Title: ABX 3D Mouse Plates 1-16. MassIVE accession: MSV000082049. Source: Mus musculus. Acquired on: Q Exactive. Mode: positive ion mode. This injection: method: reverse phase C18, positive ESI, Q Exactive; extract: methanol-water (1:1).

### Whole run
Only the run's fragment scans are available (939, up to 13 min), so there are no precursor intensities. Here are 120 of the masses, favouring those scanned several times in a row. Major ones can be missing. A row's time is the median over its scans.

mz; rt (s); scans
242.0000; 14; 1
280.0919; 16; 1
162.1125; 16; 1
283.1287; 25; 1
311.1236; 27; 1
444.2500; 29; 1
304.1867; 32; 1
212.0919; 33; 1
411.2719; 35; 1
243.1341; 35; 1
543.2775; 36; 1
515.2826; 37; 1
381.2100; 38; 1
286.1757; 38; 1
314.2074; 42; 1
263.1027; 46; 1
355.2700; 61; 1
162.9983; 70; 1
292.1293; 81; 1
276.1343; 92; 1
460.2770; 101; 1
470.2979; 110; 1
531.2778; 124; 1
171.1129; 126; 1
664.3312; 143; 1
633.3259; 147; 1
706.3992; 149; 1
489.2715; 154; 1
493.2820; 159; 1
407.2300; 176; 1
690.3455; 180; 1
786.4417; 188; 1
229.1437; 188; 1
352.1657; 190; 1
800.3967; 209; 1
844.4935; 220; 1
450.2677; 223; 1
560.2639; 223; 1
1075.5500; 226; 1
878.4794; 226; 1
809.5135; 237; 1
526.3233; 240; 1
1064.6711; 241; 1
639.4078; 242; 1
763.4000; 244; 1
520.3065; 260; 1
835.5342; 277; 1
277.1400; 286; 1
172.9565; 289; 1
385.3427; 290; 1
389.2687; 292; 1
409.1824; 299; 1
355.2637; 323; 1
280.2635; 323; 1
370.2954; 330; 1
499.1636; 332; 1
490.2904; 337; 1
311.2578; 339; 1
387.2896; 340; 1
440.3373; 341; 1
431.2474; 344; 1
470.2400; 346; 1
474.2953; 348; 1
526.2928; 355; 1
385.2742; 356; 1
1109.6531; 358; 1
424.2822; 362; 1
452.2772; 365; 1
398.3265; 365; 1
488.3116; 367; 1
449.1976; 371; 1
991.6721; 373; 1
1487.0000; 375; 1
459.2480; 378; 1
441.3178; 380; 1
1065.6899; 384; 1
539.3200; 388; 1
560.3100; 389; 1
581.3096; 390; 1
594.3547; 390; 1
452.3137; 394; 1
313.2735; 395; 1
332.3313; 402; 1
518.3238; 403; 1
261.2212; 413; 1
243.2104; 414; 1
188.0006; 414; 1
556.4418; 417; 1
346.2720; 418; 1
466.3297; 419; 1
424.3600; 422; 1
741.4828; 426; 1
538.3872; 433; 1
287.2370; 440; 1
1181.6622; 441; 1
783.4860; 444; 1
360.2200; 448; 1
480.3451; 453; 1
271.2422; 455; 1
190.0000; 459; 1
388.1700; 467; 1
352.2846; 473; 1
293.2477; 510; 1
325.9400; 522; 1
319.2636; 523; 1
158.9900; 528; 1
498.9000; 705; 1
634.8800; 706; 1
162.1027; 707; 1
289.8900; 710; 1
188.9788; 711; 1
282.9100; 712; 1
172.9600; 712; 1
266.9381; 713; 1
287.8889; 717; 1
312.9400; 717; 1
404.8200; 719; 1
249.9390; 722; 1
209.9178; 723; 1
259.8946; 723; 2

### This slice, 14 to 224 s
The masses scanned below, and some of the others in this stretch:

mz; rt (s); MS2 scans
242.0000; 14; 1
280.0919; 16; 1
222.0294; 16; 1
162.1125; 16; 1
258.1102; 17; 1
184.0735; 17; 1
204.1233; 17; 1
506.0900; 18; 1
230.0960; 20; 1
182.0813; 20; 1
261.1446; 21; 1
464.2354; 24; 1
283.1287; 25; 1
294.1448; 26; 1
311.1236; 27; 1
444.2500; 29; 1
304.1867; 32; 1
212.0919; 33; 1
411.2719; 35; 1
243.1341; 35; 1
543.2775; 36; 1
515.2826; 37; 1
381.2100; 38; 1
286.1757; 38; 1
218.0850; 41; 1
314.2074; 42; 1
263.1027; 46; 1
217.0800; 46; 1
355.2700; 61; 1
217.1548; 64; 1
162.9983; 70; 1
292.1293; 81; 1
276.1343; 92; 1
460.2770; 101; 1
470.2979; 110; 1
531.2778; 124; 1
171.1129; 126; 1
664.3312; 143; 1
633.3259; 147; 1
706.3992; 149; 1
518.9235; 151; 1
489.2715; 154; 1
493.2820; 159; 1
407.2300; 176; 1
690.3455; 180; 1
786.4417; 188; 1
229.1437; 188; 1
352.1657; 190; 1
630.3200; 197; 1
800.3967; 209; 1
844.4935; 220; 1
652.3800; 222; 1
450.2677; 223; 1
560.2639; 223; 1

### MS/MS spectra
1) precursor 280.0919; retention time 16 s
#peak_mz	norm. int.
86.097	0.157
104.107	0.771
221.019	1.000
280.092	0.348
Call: Glycero-3-phosphocholine, C[N+](C)(C)CCOP(=O)([O-])OCC(O)CO; C8H20NO6P, [M+Na]+. No standard was run. (p = 0.98).
Possible structures for C8H20NO6P [M+Na]+ (probability): Glycero-3-phosphocholine, C[N+](C)(C)CCOP(=O)([O-])OCC(O)CO: 98% | other: 2%
Peak assignments: 280.092: C8H20NNaO6P+ precursor | 221.019: C5H11NaO6P+ (piece *CCOP(=O)([O-])OCC(O)CO) | 104.107: C5H14NO+ choline | 86.097: C5H12N+

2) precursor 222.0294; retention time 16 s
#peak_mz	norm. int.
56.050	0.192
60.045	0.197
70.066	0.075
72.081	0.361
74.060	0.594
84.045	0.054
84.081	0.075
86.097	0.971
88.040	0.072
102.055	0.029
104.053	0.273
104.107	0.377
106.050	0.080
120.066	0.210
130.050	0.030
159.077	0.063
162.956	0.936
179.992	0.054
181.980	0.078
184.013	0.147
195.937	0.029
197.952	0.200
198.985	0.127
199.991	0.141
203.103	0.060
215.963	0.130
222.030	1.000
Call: Phosphocholine, C[N+](C)(C)CCOP(=O)([O-])O; C5H14NO4P, [M+K]+. No standard was run. (p = 0.93).
Possible structures for C5H14NO4P [M+K]+ (probability): Phosphocholine, C[N+](C)(C)CCOP(=O)([O-])O: 93% | other: 7%
Peak assignments: 222.030: C5H14KNO4P+ precursor | 162.956: C2H5KO4P+ | 104.107: C5H14NO+ choline | 86.097: C5H12N+ | 84.081: C5H10N+ | 84.045: C4H6NO+ | 74.060: C3H8NO+ | 72.081: C4H10N+ | 70.066: C4H8N+ | 60.045: C2H6NO+ | 56.050: C3H6N+

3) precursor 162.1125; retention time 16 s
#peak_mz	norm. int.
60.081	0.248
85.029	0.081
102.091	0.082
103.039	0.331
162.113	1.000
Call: The ion is C7H16NO3+. (p = 1.00).
Peak assignments: 162.113: C7H16NO3+ precursor | 103.039: C4H7O3+ | 102.091: C5H12NO+ | 85.029: C4H5O2+ | 60.081: C3H10N+

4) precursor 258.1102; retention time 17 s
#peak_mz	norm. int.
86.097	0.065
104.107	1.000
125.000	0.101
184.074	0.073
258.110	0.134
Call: Appears at about the same time as scan 1, and together they fit one molecule, C8H20NO6P, as [M+Na]+ there and [M+H]+ here. Without that clue: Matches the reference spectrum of Glycero-3-phosphocholine. Formula C8H21NO6P, ion [M]+, structure C[N+](C)(C)CCOP(=O)(O)OCC(O)CO.
Peak assignments: 258.110: C8H21NO6P+ precursor | 184.074: C5H15NO4P+ | 125.000: C2H6O4P+ | 104.107: C5H14NO+ | 86.097: C5H12N+

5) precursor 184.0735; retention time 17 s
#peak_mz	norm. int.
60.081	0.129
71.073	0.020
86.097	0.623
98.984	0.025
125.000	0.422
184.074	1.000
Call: Comes out with scan 2, and together they fit one molecule, C5H14NO4P, as [M+K]+ there and [M+H]+ here. The ion is then C5H15NO4P+.
Possible structures for C5H14NO4P [M]+ (probability): Phosphocholine, C[N+](C)(C)CCOP(=O)([O-])O: 48% | other: 52%
Peak assignments: 184.074: C5H15NO4P+ precursor | 125.000: C2H6O4P+ | 98.984: H4O4P+ | 86.097: C5H12N+ | 60.081: C3H10N+

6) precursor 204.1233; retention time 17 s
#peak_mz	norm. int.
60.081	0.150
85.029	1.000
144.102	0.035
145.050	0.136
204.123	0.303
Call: Putatively Acetylcarnitine (C9H18NO4, [M]+): CC(=O)OC(CC(=O)O)C[N+](C)(C)C.
Peak assignments: 204.123: C9H18NO4+ precursor | 145.050: C6H9O4+ (piece *CC(CC(=O)O)OC(C)=O) | 144.102: C7H14NO2+ | 85.029: C4H5O2+ acylcarnitine marker | 60.081: C3H10N+ protonated trimethylamine

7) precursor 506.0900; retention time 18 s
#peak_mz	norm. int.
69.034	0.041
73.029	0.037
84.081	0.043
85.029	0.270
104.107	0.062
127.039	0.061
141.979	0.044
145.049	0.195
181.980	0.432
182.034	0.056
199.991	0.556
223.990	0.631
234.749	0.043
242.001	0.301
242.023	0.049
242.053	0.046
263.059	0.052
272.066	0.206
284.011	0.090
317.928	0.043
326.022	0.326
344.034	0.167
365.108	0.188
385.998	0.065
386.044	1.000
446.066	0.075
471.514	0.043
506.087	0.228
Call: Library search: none. Formula: undetermined. Small ions: 127.039 C6H7O3+, 104.107 C5H14NO+, 85.029 C4H5O2+.

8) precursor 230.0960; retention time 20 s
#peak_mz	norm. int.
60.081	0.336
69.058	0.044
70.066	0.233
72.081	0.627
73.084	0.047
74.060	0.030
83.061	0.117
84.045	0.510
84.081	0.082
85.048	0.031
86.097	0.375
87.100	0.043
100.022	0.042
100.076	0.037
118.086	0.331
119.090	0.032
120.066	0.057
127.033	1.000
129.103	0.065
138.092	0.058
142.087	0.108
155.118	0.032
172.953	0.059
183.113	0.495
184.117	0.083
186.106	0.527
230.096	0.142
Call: The ion is C9H16N3O2S+. (p = 1.00).
Peak assignments: 230.096: C9H16N3O2S+ precursor | 186.106: C8H16N3S+ | 183.113: C9H15N2O2+ | 142.087: C7H12NO2+ | 138.092: C8H12NO+ | 129.103: C6H13N2O+ | 127.033: C5H7N2S+ | 118.086: C5H12NO2+ | 100.022: C4H6NS+ | 86.097: C5H12N+ | 84.081: C5H10N+ | 84.045: C4H6NO+ | 83.061: C4H7N2+ | 72.081: C4H10N+ | 70.066: C4H8N+ | 60.081: C3H10N+

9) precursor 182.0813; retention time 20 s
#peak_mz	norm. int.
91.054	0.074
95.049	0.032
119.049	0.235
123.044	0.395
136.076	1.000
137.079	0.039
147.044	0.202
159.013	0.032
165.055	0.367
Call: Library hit: Tyrosine; C9H11NO3; [M+H]+; c1(O)ccc(CC(N)C(=O)O)cc1.
Peak assignments: 165.055: C9H9O3+ | 147.044: C9H7O2+ | 136.076: C8H10NO+ | 123.044: C7H7O2+ | 119.049: C8H7O+ | 95.049: C6H7O+ | 91.054: C7H7+

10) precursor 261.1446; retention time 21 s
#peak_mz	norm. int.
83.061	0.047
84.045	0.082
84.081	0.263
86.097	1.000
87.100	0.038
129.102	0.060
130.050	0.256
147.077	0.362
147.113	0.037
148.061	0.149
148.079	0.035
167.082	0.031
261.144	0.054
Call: Formula C11H20N2O5, ion [M+H]+. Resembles Leu-Glu (CC(C)CC(N)C(=O)NC(CCC(=O)O)C(=O)O) but not peak for peak; possibly an isomer.
Peak assignments: 261.144: C11H21N2O5+ precursor | 148.061: C5H10NO4+ | 147.113: C6H15N2O2+ | 147.077: C5H11N2O3+ | 130.050: C5H8NO3+ | 129.102: C6H13N2O+ | 86.097: C5H12N+ | 84.081: C5H10N+ | 84.045: C4H6NO+

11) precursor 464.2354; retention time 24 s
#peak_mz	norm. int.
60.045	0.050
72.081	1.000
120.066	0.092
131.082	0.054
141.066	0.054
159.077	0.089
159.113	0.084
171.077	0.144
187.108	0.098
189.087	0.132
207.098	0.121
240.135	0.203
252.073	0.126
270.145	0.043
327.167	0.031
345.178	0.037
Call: Ion C18H34N5O9+, likely [M+H]+ of C18H33N5O9; structure open. (p = 0.97).
Possible structures for C18H33N5O9 [M+H]+ (probability): CC(N)C(=O)NC(CO)C(=O)NC(C(=O)NC(CO)C(=O)NC(C(=O)O)C(C)O)C(C)C (in silico): 12% | other: 88%
Peak assignments: 270.145: C12H20N3O4+ | 252.073: C9H10N5O4+ | 240.135: C11H18N3O3+ | 207.098: C7H15N2O5+ | 189.087: C7H13N2O4+ | 187.108: C8H15N2O3+ | 171.077: C7H11N2O3+ | 159.113: C7H15N2O2+ | 159.077: C6H11N2O3+ | 141.066: C6H9N2O2+ | 131.082: C5H11N2O2+ | 120.066: C4H10NO3+ | 72.081: C4H10N+ | 60.045: C2H6NO+

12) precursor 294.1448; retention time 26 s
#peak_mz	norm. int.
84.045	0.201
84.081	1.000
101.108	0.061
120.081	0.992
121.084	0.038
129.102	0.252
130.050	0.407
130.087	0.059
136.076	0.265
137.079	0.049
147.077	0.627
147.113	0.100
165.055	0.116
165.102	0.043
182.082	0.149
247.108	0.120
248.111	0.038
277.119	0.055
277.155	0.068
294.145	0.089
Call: Formula C14H19N3O4, ion [M+H]+. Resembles Phe-Gln (NC(=O)CCC(NC(=O)C(N)Cc1ccccc1)C(=O)O) but not peak for peak; possibly an isomer.
Peak assignments: 294.145: C14H20N3O4+ precursor | 277.119: C14H17N2O4+ | 165.102: C9H13N2O+ | 147.113: C6H15N2O2+ | 147.077: C5H11N2O3+ | 130.087: C6H12NO2+ | 130.050: C5H8NO3+ | 129.102: C6H13N2O+ | 120.081: C8H10N+ | 101.108: C5H13N2+ | 84.081: C5H10N+ | 84.045: C4H6NO+

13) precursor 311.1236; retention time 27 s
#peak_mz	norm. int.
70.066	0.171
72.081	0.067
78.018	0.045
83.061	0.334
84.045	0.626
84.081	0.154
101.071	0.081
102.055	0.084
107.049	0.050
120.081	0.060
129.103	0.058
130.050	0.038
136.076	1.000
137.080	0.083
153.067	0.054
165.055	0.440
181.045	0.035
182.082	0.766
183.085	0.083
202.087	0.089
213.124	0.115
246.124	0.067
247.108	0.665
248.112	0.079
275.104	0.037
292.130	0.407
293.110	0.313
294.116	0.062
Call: C14H18N2O6, seen as [M+H]+. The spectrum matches alpha-Glutamyl-Tyrosine, NC(CCC(=O)O)C(=O)NC(Cc1ccc(O)cc1)C(=O)O (MSI level 2).
Peak assignments: 247.108: C13H15N2O3+ | 213.124: C10H17N2O3+ | 202.087: C12H12NO2+ | 182.082: C9H12NO3+ (piece *NC(Cc1ccc(O)cc1)C(=O)O) | 165.055: C9H9O3+ (piece *C(Cc1ccc(O)cc1)C(=O)O) | 153.067: C7H9N2O2+ | 136.076: C8H10NO+ tyrosine immonium | 130.050: C5H8NO3+ (piece *C(=O)C(N)CCC(=O)O) | 129.103: C6H13N2O+ | 120.081: C8H10N+ phenylalanine immonium | 107.049: C7H7O+ hydroxybenzyl | 102.055: C4H8NO2+ (piece *C(N)CCC(=O)O) | 101.071: C4H9N2O+ | 84.081: C5H10N+ | 84.045: C4H6NO+ | 83.061: C4H7N2+

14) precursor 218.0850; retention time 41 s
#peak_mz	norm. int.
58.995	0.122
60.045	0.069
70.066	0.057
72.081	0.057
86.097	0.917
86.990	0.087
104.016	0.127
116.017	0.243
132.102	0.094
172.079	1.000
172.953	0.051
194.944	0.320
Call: Tentative composition C9H16NO3S+. (p = 0.67).
Peak assignments: 172.079: C8H14NOS+ | 132.102: C6H14NO2+ | 116.017: C4H6NOS+ | 104.016: C3H6NOS+ | 86.990: C3H3OS+ | 86.097: C5H12N+ | 72.081: C4H10N+ | 70.066: C4H8N+ | 60.045: C2H6NO+ | 58.995: C2H3S+

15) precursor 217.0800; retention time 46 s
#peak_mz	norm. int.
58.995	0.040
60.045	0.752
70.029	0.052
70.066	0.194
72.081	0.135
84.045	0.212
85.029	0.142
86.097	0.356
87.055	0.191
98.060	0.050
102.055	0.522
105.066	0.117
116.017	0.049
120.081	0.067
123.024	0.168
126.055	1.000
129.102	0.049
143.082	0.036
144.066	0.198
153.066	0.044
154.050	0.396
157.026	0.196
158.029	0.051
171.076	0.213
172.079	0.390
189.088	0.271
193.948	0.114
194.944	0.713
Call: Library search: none. Formula: undetermined. Small ions: 171.076 C7H11N2O3+, 105.066 C3H9N2O2+, 102.055 C4H8NO2+, 87.055 C3H7N2O+, 60.045 C2H6NO+.

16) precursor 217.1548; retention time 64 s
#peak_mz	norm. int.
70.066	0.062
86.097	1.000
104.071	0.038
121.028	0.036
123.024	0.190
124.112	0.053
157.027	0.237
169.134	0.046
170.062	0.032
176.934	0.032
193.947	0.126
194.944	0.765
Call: The ion is C10H21N2O3+. This scan alone may not settle the call. Much of the strong signal is not assigned to this ion.

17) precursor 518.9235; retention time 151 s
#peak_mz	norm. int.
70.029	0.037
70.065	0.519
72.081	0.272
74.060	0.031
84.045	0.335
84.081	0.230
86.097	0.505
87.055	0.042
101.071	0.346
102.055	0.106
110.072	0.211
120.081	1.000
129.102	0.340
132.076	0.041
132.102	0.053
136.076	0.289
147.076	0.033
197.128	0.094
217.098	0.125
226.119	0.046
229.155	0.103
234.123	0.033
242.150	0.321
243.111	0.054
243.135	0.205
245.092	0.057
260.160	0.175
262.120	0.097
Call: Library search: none. Formula: undetermined. Small ions: 136.076 C8H10NO+, 132.102 C6H14NO2+, 129.102 C6H13N2O+, 120.081 C8H10N+, 110.072 C5H8N3+, 102.055 C4H8NO2+, 101.071 C4H9N2O+, 86.097 C5H12N+, 84.081 C5H10N+, 84.045 C4H6NO+, 72.081 C4H10N+, 70.065 C4H8N+.

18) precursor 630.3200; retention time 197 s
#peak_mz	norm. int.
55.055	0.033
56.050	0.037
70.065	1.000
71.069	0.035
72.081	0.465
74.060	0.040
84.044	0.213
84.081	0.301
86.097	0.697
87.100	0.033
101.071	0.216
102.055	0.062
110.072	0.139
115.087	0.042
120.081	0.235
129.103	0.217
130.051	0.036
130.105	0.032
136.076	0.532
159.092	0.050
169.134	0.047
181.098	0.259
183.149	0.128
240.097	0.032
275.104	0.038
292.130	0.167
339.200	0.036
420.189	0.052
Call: Tentative composition C28H45N7NaO8+. This ion alone may not settle the call. (p = 0.50).
Peak assignments: 183.149: C10H19N2O+ | 169.134: C9H17N2O+ | 159.092: C10H11N2+ | 136.076: C8H10NO+ | 129.103: C6H13N2O+ | 120.081: C8H10N+ | 115.087: C5H11N2O+ | 110.072: C5H8N3+ | 102.055: C4H8NO2+ | 101.071: C4H9N2O+ | 86.097: C5H12N+ | 84.081: C5H10N+ | 84.044: C4H6NO+ | 74.060: C3H8NO+ | 72.081: C4H10N+ | 70.065: C4H8N+

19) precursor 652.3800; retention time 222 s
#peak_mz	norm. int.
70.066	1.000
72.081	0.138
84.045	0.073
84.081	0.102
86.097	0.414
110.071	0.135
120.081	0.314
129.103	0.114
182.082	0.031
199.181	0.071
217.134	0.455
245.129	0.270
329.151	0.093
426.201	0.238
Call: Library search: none. Ranked ion formulas (unconfirmed): C33H54N3O10+ 0.21. Small ions: 129.103 C6H13N2O+, 120.081 C8H10N+, 110.071 C5H8N3+, 86.097 C5H12N+, 84.081 C5H10N+, 84.045 C4H6NO+, 72.081 C4H10N+, 70.066 C4H8N+.

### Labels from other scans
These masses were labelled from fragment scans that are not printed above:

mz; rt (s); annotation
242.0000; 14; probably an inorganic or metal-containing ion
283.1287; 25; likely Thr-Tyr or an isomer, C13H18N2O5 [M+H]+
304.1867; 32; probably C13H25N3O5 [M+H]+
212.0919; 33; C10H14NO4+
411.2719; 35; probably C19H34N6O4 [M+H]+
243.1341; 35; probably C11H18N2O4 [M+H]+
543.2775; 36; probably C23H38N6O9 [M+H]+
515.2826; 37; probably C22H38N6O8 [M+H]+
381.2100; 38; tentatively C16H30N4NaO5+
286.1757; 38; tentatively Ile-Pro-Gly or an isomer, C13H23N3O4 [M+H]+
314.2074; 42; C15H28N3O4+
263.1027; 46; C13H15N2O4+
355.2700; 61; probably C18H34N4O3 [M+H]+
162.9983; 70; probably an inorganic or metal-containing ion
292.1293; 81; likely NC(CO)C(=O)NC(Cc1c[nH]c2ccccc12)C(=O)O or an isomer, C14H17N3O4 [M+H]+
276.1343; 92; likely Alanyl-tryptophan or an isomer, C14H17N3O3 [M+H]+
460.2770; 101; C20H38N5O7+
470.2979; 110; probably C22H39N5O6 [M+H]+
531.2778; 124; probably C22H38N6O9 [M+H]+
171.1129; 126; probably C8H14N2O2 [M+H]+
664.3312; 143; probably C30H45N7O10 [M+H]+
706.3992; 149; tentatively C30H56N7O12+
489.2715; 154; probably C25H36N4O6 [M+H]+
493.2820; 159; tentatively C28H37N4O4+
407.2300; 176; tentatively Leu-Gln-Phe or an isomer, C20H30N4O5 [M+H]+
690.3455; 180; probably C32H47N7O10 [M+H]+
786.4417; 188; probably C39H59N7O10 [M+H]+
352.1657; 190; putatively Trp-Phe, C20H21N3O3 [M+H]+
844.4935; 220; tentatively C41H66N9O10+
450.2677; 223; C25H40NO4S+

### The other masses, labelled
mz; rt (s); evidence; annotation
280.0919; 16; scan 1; Glycero-3-phosphocholine, C8H20NO6P [M+Na]+
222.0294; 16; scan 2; Phosphocholine, C5H14NO4P [M+K]+
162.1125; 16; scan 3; C7H16NO3+
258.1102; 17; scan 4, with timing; putatively Glycero-3-phosphocholine, C8H21NO6P [M]+, though it may just be [M+H]+ of the molecule that gives 280.0919 (Glycero-3-phosphocholine)
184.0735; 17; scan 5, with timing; probably [M+H]+ of the molecule that gives 222.0294 (Phosphocholine)
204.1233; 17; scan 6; putatively Acetylcarnitine, C9H18NO4 [M]+
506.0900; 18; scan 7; no label
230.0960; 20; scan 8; C9H16N3O2S+
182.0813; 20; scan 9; putatively Tyrosine, C9H11NO3 [M+H]+
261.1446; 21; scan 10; tentatively Leu-Glu or an isomer, C11H20N2O5 [M+H]+
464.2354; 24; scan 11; probably C18H33N5O9 [M+H]+
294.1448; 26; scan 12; tentatively Phe-Gln or an isomer, C14H19N3O4 [M+H]+
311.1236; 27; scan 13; putatively alpha-Glutamyl-Tyrosine, C14H18N2O6 [M+H]+
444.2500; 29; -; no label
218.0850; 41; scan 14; tentatively C9H16NO3S+
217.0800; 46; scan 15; no label
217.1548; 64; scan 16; probably C10H21N2O3+ (the spectrum may be mixed)
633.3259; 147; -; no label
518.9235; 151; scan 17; no label
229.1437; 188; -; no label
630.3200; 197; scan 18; tentatively C28H45N7NaO8+
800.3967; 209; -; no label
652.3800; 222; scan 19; no label
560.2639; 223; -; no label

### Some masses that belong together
- At 16 s, 2 masses probably come from one molecule, Phosphocholine (C5H14NO4P): 222.0294 [M+K]+ and 184.0735 [M+H]+.